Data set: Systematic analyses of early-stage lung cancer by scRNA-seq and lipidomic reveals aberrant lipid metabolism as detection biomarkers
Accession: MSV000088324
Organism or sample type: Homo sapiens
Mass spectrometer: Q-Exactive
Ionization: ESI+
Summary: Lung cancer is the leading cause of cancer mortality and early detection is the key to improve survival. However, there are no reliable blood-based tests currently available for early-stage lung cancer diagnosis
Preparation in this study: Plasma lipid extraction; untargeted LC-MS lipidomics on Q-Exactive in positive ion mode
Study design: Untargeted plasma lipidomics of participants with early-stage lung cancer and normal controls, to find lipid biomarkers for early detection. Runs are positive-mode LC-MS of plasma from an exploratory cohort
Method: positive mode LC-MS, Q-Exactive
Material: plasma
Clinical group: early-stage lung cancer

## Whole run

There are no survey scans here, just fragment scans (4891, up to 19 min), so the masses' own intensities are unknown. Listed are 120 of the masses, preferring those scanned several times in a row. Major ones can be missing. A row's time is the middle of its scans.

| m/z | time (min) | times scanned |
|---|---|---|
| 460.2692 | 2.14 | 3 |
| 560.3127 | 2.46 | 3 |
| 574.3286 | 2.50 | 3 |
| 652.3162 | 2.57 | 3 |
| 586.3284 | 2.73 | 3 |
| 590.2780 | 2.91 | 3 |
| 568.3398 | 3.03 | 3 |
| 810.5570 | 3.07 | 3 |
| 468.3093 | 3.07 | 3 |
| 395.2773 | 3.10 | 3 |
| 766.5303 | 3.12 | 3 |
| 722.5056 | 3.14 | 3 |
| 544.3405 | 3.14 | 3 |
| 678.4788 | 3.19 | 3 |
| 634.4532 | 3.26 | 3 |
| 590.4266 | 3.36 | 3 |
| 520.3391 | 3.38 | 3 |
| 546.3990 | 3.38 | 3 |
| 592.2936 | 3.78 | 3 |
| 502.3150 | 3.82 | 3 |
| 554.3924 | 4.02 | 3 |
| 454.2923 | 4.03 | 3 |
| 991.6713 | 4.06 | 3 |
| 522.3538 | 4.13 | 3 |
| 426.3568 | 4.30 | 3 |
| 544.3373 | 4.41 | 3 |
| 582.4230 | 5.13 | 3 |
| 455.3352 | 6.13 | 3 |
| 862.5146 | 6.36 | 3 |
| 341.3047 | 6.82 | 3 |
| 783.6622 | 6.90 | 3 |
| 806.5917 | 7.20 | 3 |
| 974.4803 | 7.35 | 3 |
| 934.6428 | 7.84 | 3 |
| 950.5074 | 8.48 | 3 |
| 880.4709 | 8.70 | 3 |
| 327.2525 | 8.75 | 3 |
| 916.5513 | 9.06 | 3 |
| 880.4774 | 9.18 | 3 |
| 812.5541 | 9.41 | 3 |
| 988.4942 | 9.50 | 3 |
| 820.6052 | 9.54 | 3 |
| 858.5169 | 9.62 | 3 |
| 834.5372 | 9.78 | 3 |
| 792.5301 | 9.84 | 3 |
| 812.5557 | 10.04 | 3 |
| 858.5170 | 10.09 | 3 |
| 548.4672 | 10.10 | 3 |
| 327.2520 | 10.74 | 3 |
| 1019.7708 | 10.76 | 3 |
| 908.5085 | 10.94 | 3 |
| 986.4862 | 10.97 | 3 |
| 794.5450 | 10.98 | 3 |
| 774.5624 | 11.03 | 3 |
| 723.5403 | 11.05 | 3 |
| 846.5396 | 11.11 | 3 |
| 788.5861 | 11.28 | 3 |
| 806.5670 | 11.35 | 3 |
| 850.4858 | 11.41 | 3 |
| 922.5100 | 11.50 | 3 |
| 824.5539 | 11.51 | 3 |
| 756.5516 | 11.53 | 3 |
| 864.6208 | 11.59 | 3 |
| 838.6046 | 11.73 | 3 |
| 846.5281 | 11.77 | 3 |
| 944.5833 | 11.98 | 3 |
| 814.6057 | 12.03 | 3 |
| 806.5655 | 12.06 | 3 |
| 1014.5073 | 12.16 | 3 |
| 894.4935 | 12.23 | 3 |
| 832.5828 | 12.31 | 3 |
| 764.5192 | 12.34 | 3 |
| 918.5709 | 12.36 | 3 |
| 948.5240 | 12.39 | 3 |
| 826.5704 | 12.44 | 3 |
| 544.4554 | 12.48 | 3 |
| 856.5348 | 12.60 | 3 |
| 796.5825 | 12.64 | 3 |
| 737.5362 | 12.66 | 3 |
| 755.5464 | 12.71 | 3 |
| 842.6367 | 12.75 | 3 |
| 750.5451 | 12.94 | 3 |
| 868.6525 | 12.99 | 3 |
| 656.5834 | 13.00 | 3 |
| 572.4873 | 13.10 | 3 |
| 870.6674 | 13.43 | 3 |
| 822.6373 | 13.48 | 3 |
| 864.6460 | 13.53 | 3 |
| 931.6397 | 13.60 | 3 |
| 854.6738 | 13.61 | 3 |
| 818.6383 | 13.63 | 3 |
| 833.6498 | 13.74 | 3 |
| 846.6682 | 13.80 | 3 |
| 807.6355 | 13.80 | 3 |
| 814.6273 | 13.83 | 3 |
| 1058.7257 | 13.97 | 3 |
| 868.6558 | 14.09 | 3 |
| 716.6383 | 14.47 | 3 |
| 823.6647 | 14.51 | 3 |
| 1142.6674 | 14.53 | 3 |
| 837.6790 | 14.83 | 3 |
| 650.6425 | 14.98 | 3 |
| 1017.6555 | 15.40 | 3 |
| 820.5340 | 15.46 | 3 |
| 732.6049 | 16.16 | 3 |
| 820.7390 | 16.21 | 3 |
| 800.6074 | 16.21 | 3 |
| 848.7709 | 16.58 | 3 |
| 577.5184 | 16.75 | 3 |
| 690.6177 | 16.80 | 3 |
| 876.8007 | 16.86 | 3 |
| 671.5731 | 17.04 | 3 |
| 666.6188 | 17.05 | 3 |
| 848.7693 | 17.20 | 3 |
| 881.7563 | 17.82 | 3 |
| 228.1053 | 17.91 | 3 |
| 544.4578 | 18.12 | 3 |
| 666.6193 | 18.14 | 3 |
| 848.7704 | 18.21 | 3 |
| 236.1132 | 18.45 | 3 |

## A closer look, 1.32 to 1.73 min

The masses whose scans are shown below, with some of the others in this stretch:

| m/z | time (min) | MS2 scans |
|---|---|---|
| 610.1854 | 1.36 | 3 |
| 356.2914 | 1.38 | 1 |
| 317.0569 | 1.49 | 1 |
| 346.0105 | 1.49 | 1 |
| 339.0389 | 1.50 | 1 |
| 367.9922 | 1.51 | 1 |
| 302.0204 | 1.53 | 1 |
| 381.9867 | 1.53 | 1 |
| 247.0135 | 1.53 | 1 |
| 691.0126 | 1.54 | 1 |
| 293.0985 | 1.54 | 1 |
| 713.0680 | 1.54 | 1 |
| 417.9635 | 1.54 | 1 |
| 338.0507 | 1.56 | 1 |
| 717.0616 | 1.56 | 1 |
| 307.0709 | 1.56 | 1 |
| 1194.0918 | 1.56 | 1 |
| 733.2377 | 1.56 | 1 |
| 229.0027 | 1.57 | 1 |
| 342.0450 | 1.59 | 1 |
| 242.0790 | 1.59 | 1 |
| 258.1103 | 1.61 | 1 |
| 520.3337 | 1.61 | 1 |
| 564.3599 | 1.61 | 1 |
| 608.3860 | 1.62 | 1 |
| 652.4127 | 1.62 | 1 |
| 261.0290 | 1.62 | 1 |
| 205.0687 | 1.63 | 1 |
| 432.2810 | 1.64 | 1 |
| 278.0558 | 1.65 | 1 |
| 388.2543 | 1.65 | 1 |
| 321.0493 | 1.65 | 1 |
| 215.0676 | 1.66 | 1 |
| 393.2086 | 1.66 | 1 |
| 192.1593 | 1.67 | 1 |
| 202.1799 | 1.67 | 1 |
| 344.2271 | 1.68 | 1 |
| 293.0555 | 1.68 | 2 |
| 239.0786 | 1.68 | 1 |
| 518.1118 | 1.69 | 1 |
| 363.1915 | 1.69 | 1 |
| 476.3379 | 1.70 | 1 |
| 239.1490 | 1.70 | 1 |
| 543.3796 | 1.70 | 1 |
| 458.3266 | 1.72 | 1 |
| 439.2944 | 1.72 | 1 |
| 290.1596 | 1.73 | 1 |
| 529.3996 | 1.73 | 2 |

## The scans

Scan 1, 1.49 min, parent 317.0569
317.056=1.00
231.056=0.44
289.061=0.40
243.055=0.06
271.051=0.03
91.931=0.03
Candidate ion formulas, none certain: C12H15Cl2N4O2+ 0.13. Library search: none.

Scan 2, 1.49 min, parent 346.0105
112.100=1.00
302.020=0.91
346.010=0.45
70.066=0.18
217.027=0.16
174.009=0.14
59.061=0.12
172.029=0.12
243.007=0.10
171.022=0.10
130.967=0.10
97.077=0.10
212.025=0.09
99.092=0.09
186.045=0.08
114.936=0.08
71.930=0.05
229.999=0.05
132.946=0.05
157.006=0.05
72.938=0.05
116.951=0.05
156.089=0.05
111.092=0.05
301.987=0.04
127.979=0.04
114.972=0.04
Reads as iron adduct ion (FeC10H14N2O8+). Estimated probability 0.56.

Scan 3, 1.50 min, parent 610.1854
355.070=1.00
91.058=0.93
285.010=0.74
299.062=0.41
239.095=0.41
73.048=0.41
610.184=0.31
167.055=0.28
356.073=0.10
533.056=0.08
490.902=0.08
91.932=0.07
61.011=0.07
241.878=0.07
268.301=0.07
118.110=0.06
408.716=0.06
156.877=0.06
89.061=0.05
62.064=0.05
Reads as siloxane background ion. Estimated probability 0.95.

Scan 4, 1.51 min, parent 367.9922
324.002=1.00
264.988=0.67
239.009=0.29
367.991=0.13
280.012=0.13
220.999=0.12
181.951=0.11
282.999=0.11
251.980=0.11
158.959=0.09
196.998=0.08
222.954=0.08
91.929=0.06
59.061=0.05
Reads as iron adduct ion (FeC9H14NO11+). Estimated probability 0.80.

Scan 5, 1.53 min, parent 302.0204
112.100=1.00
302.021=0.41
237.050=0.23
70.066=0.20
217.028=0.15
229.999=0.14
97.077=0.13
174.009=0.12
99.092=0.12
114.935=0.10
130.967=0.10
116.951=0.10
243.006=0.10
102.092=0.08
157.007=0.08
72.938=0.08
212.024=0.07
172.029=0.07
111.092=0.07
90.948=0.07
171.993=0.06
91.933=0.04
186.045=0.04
Fragments with one fitting formula: 99.092 C5H11N2+, 97.077 C5H9N2+, 70.066 C4H8N+. Often a marker: 70.066 (proline immonium); isomers are possible. No confident formula. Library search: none.

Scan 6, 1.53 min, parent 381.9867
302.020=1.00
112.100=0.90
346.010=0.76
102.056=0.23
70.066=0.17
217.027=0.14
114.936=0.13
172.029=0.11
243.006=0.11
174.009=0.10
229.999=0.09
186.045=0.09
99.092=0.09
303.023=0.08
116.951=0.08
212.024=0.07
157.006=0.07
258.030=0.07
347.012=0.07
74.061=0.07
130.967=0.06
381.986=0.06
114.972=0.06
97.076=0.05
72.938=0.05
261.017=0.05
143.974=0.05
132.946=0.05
Reads as iron adduct ion (FeC13H12NO9+). Estimated probability 0.62.

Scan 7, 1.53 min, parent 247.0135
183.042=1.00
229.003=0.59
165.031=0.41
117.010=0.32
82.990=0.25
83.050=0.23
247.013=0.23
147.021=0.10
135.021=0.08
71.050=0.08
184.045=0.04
Neutral losses: H2O to 229.003. Assigned ions: 229.003 C5H11O6P2+, 165.031 C5H10O4P+, 147.021 C5H8O3P+, 135.021 C4H8O3P+, 83.050 C5H7O+, 82.990 H4O3P+. C5H13O7P2+; most likely C5H12O7P2 as [M+H]+. No structure assigned. Estimated probability 0.90.

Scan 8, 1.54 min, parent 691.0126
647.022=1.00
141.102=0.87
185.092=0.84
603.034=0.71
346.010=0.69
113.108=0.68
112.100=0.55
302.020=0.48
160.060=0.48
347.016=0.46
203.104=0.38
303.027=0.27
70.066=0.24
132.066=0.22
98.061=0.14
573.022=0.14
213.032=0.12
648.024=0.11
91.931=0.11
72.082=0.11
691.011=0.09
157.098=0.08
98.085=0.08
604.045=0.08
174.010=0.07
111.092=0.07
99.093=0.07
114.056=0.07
Possibly a dimer of the ion at 346.010. Fragments with one fitting formula: 132.066 C5H10NO3+, 113.108 C6H13N2+, 111.092 C6H11N2+, 72.082 C4H10N+, 70.066 C4H8N+. Often a marker: 70.066 (proline immonium); isomers are possible. No confident formula. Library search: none.

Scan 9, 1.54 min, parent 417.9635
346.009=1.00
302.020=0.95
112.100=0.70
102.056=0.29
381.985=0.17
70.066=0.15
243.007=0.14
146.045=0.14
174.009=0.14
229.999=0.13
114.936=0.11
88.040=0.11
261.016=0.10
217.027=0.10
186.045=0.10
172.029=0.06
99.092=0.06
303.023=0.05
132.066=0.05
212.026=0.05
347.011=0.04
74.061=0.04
Fragments with one fitting formula: 102.056 C4H8NO2+, 99.092 C5H11N2+, 88.040 C3H6NO2+, 70.066 C4H8N+. No confident formula. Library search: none.

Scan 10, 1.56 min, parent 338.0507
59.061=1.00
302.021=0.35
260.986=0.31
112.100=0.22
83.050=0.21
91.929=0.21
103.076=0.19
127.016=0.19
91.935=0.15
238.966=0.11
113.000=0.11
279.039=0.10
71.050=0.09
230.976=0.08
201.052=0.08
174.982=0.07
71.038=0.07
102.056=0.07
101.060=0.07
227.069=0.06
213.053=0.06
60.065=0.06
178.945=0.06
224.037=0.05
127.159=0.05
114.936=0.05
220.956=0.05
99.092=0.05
Fragments with one fitting formula: 102.056 C4H8NO2+, 59.061 C2H7N2+. No confident formula. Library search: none.

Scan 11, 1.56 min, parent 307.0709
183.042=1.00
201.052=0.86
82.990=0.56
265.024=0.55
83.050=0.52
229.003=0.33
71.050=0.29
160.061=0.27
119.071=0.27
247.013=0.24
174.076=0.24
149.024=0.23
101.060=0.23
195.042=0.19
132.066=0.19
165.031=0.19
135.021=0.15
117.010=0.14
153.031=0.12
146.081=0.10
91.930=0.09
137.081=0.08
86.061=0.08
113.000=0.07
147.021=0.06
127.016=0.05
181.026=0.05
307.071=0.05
Neutral losses: C3H6 to 265.024. Fragments with one fitting formula: 146.081 C6H12NO3+, 132.066 C5H10NO3+, 119.071 C5H11O3+, 86.061 C4H8NO+. No confident formula. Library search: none.

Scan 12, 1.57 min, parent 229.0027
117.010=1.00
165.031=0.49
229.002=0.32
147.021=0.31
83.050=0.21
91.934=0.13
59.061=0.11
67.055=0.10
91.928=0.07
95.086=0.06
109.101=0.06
Elutes with scan 7, and the two masses fit one molecule, C5H12O7P2, as [M+H]+ there and [M+H-H2O]+ here. Without that clue: Candidate ion formulas, none certain: C5H11O6P2+ 0.37. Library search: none.

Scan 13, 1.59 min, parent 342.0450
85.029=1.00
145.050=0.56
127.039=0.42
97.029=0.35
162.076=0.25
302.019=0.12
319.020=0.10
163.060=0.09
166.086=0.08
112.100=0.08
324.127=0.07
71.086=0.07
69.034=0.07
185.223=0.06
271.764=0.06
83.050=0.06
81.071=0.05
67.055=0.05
Candidate ion formulas, none certain: C13H12NO10+ 0.51. If C13H12NO10+: fragments: 127.039 C6H7O3+, 97.029 C5H5O2+, 85.029 C4H5O2+, 69.034 C4H5O+. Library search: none.

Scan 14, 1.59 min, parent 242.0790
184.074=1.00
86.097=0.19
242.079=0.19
Fragments: 184.074 C5H15NO4P+, 86.097 C5H12N+. Ion formula probably C7H17NO6P+. Estimated probability 0.75.
Chance of each structure for C7H17NO6P [M+H]+:
  C[N+](C)(C)CCOP(=O)(O)OCC(=O)O 0.38
  other 0.62

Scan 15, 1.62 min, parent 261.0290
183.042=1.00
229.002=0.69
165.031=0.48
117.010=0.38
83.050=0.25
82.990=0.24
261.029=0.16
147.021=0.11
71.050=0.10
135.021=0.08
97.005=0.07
Reads as calcium adduct ion (CaC8H13O7+). Estimated probability 0.67.

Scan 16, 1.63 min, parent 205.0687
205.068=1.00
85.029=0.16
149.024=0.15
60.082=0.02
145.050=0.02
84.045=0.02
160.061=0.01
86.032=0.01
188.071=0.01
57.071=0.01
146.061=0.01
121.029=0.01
Neutral losses: C2H4O2 to 145.050. Peaks explained: 145.050 C6H9O4+, 85.029 C4H5O2+. Likely Mannitol, OCC(O)C(O)C(O)C(O)CO or a close isomer (C6H14O6, [M+Na]+).

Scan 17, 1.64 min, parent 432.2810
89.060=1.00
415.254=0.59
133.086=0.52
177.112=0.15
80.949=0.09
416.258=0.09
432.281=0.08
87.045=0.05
Neutral losses: NH3 to 415.254. Fragments: 415.254 C18H39O10+, 177.112 C8H17O4+, 133.086 C6H13O3+, 89.060 C4H9O2+, 87.045 C4H7O2+. [M+NH4]+ of C18H38O10, probably Nonaethylene glycol, OCCOCCOCCOCCOCCOCCOCCOCCOCCO. Estimated probability 0.87. Likely class: Organooxygen compounds.
Chance of each structure for C18H38O10 [M+NH4]+:
  Nonaethylene glycol, OCCOCCOCCOCCOCCOCCOCCOCCOCCO 0.87
  other 0.13

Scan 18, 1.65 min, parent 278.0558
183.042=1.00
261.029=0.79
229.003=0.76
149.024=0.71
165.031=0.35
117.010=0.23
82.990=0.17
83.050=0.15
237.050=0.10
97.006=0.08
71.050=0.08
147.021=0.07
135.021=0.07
Neutral losses: NH3 to 261.029. Fragments: 261.029 C6H15O7P2+, 229.003 C5H11O6P2+, 165.031 C5H10O4P+, 97.006 CH6O3P+, 83.050 C5H7O+, 82.990 H4O3P+. Ion formula probably C6H18NO7P2+. Estimated probability 0.52.

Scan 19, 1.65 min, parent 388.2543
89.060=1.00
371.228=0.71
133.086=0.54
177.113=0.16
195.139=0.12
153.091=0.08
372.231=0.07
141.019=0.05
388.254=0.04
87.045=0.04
Fragment formulas: 371.228 C16H35O9+, 89.060 C4H9O2+. [M+NH4]+ of C16H34O9: Octaethylene glycol, OCCOCCOCCOCCOCCOCCOCCOCCO. Estimated probability 0.90. Likely class: Organooxygen compounds.
Chance of each structure for C16H34O9 [M+NH4]+:
  Octaethylene glycol, OCCOCCOCCOCCOCCOCCOCCOCCO 0.90
  other 0.10

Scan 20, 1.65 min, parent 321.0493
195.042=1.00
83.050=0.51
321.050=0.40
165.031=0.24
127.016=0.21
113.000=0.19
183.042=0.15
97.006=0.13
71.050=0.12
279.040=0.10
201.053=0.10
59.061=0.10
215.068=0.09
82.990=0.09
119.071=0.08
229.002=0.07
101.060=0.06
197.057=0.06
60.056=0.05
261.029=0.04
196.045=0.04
Neutral losses: C2H2O to 279.040. Fragments with one fitting formula: 119.071 C5H11O3+, 59.061 C2H7N2+. No confident formula. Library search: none.

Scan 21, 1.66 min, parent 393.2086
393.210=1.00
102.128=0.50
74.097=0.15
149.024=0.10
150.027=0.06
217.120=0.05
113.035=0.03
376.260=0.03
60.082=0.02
Comes out with scan 19, and the two masses fit one molecule, C16H34O9, as [M+NH4]+ there and [M+Na]+ here. So this ion is probably C16H34NaO9+.

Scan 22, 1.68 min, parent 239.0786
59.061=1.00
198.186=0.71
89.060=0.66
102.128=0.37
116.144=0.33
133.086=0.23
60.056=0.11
Fragments with one fitting formula: 102.128 C6H16N+, 89.060 C4H9O2+, 59.061 C2H7N2+. Often a marker: 89.060 (polyethylene glycol unit); isomers are possible. No confident formula. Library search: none.

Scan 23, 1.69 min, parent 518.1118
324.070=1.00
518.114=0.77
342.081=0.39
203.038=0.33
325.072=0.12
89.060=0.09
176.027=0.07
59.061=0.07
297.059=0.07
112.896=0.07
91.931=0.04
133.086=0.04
Neutral losses: C6H8O6 to 342.081. [M+H]+ of C24H21ClFN3O7; a weak lead is 1-hydroxymidazolam beta-glucuronide, O=C(O)C1OC(OCc2ncc3n2-c2ccc(Cl)cc2C(c2ccccc2F)=NC3)C(O)C(O)C1O or something close to it. Estimated probability 0.60. Likely class: Benzodiazepines.

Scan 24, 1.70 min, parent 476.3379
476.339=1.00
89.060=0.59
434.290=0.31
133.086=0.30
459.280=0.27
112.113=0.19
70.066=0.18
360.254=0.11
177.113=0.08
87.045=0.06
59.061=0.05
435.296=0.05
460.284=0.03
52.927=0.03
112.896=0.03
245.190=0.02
Neutral losses: C3H6 to 434.290. Ion formula probably C28H46NO5+. This spectrum alone may not be enough to confirm it. Estimated probability 0.61.

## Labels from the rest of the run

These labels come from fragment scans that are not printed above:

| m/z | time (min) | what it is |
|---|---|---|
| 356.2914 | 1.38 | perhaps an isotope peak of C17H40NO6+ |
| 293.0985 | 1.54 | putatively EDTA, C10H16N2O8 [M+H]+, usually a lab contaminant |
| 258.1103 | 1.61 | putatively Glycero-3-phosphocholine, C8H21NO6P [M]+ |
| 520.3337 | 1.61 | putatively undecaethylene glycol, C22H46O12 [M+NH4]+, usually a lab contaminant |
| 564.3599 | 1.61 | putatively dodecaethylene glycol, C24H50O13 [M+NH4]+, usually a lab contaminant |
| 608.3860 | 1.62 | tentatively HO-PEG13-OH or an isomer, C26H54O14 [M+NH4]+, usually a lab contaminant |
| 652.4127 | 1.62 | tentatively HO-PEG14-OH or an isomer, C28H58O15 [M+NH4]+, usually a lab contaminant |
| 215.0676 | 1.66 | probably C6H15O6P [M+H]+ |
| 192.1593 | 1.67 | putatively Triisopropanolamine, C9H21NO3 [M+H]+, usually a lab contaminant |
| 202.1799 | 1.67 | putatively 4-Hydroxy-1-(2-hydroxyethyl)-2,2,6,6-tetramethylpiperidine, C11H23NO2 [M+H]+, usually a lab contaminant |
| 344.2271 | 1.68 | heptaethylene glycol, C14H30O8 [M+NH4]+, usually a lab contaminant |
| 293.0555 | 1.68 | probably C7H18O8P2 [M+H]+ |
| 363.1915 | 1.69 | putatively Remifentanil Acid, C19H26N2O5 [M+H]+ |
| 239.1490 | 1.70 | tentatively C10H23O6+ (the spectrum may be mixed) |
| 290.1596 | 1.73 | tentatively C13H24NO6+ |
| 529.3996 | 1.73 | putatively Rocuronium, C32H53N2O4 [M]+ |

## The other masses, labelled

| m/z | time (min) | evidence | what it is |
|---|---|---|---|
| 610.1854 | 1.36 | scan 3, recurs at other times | probably a siloxane background ion (perhaps background, or a peak's tail) |
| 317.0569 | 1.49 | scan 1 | unlabelled |
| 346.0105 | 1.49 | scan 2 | probably an iron adduct ion |
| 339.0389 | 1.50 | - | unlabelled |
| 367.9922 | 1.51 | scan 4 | probably an iron adduct ion |
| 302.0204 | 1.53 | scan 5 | unlabelled |
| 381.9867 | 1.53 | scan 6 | probably an iron adduct ion |
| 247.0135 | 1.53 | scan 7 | probably C5H12O7P2 [M+H]+ |
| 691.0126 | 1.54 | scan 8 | unlabelled |
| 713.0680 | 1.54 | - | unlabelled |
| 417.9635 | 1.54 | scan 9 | unlabelled |
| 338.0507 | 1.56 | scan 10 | unlabelled |
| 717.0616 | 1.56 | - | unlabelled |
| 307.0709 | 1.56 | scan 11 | unlabelled |
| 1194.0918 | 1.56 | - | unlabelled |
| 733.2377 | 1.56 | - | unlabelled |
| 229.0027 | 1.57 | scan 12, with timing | probably [M+H-H2O]+ of the molecule that gives 247.0135 (C5H12O7P2) |
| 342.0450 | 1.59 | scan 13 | unlabelled |
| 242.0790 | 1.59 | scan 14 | tentatively C7H17NO6P+ |
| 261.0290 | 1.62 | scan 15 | probably a calcium adduct ion |
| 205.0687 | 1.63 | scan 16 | likely Mannitol or an isomer, C6H14O6 [M+Na]+ |
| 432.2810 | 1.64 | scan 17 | likely Nonaethylene glycol, C18H38O10 [M+NH4]+, usually a lab contaminant |
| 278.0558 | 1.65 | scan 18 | tentatively C6H18NO7P2+ |
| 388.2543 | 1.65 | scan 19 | Octaethylene glycol, C16H34O9 [M+NH4]+, usually a lab contaminant |
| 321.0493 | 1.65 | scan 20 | unlabelled |
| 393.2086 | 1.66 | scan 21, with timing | probably [M+Na]+ of the molecule that gives 388.2543 (Octaethylene glycol), usually a lab contaminant |
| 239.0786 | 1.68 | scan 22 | unlabelled |
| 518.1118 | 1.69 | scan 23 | tentatively 1-hydroxymidazolam beta-glucuronide or an isomer, C24H21ClFN3O7 [M+H]+ |
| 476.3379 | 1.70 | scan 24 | tentatively C28H46NO5+ |
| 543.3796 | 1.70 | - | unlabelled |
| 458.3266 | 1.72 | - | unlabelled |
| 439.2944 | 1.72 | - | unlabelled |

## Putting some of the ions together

- At 1.53 min, 2 masses probably come from one molecule, C5H12O7P2: 247.0135 [M+H]+ and 229.0027 [M+H-H2O]+.
- At 1.65 min, 2 masses probably come from one molecule, Octaethylene glycol (C16H34O9), usually a lab contaminant: 388.2543 [M+NH4]+ and 393.2086 [M+Na]+.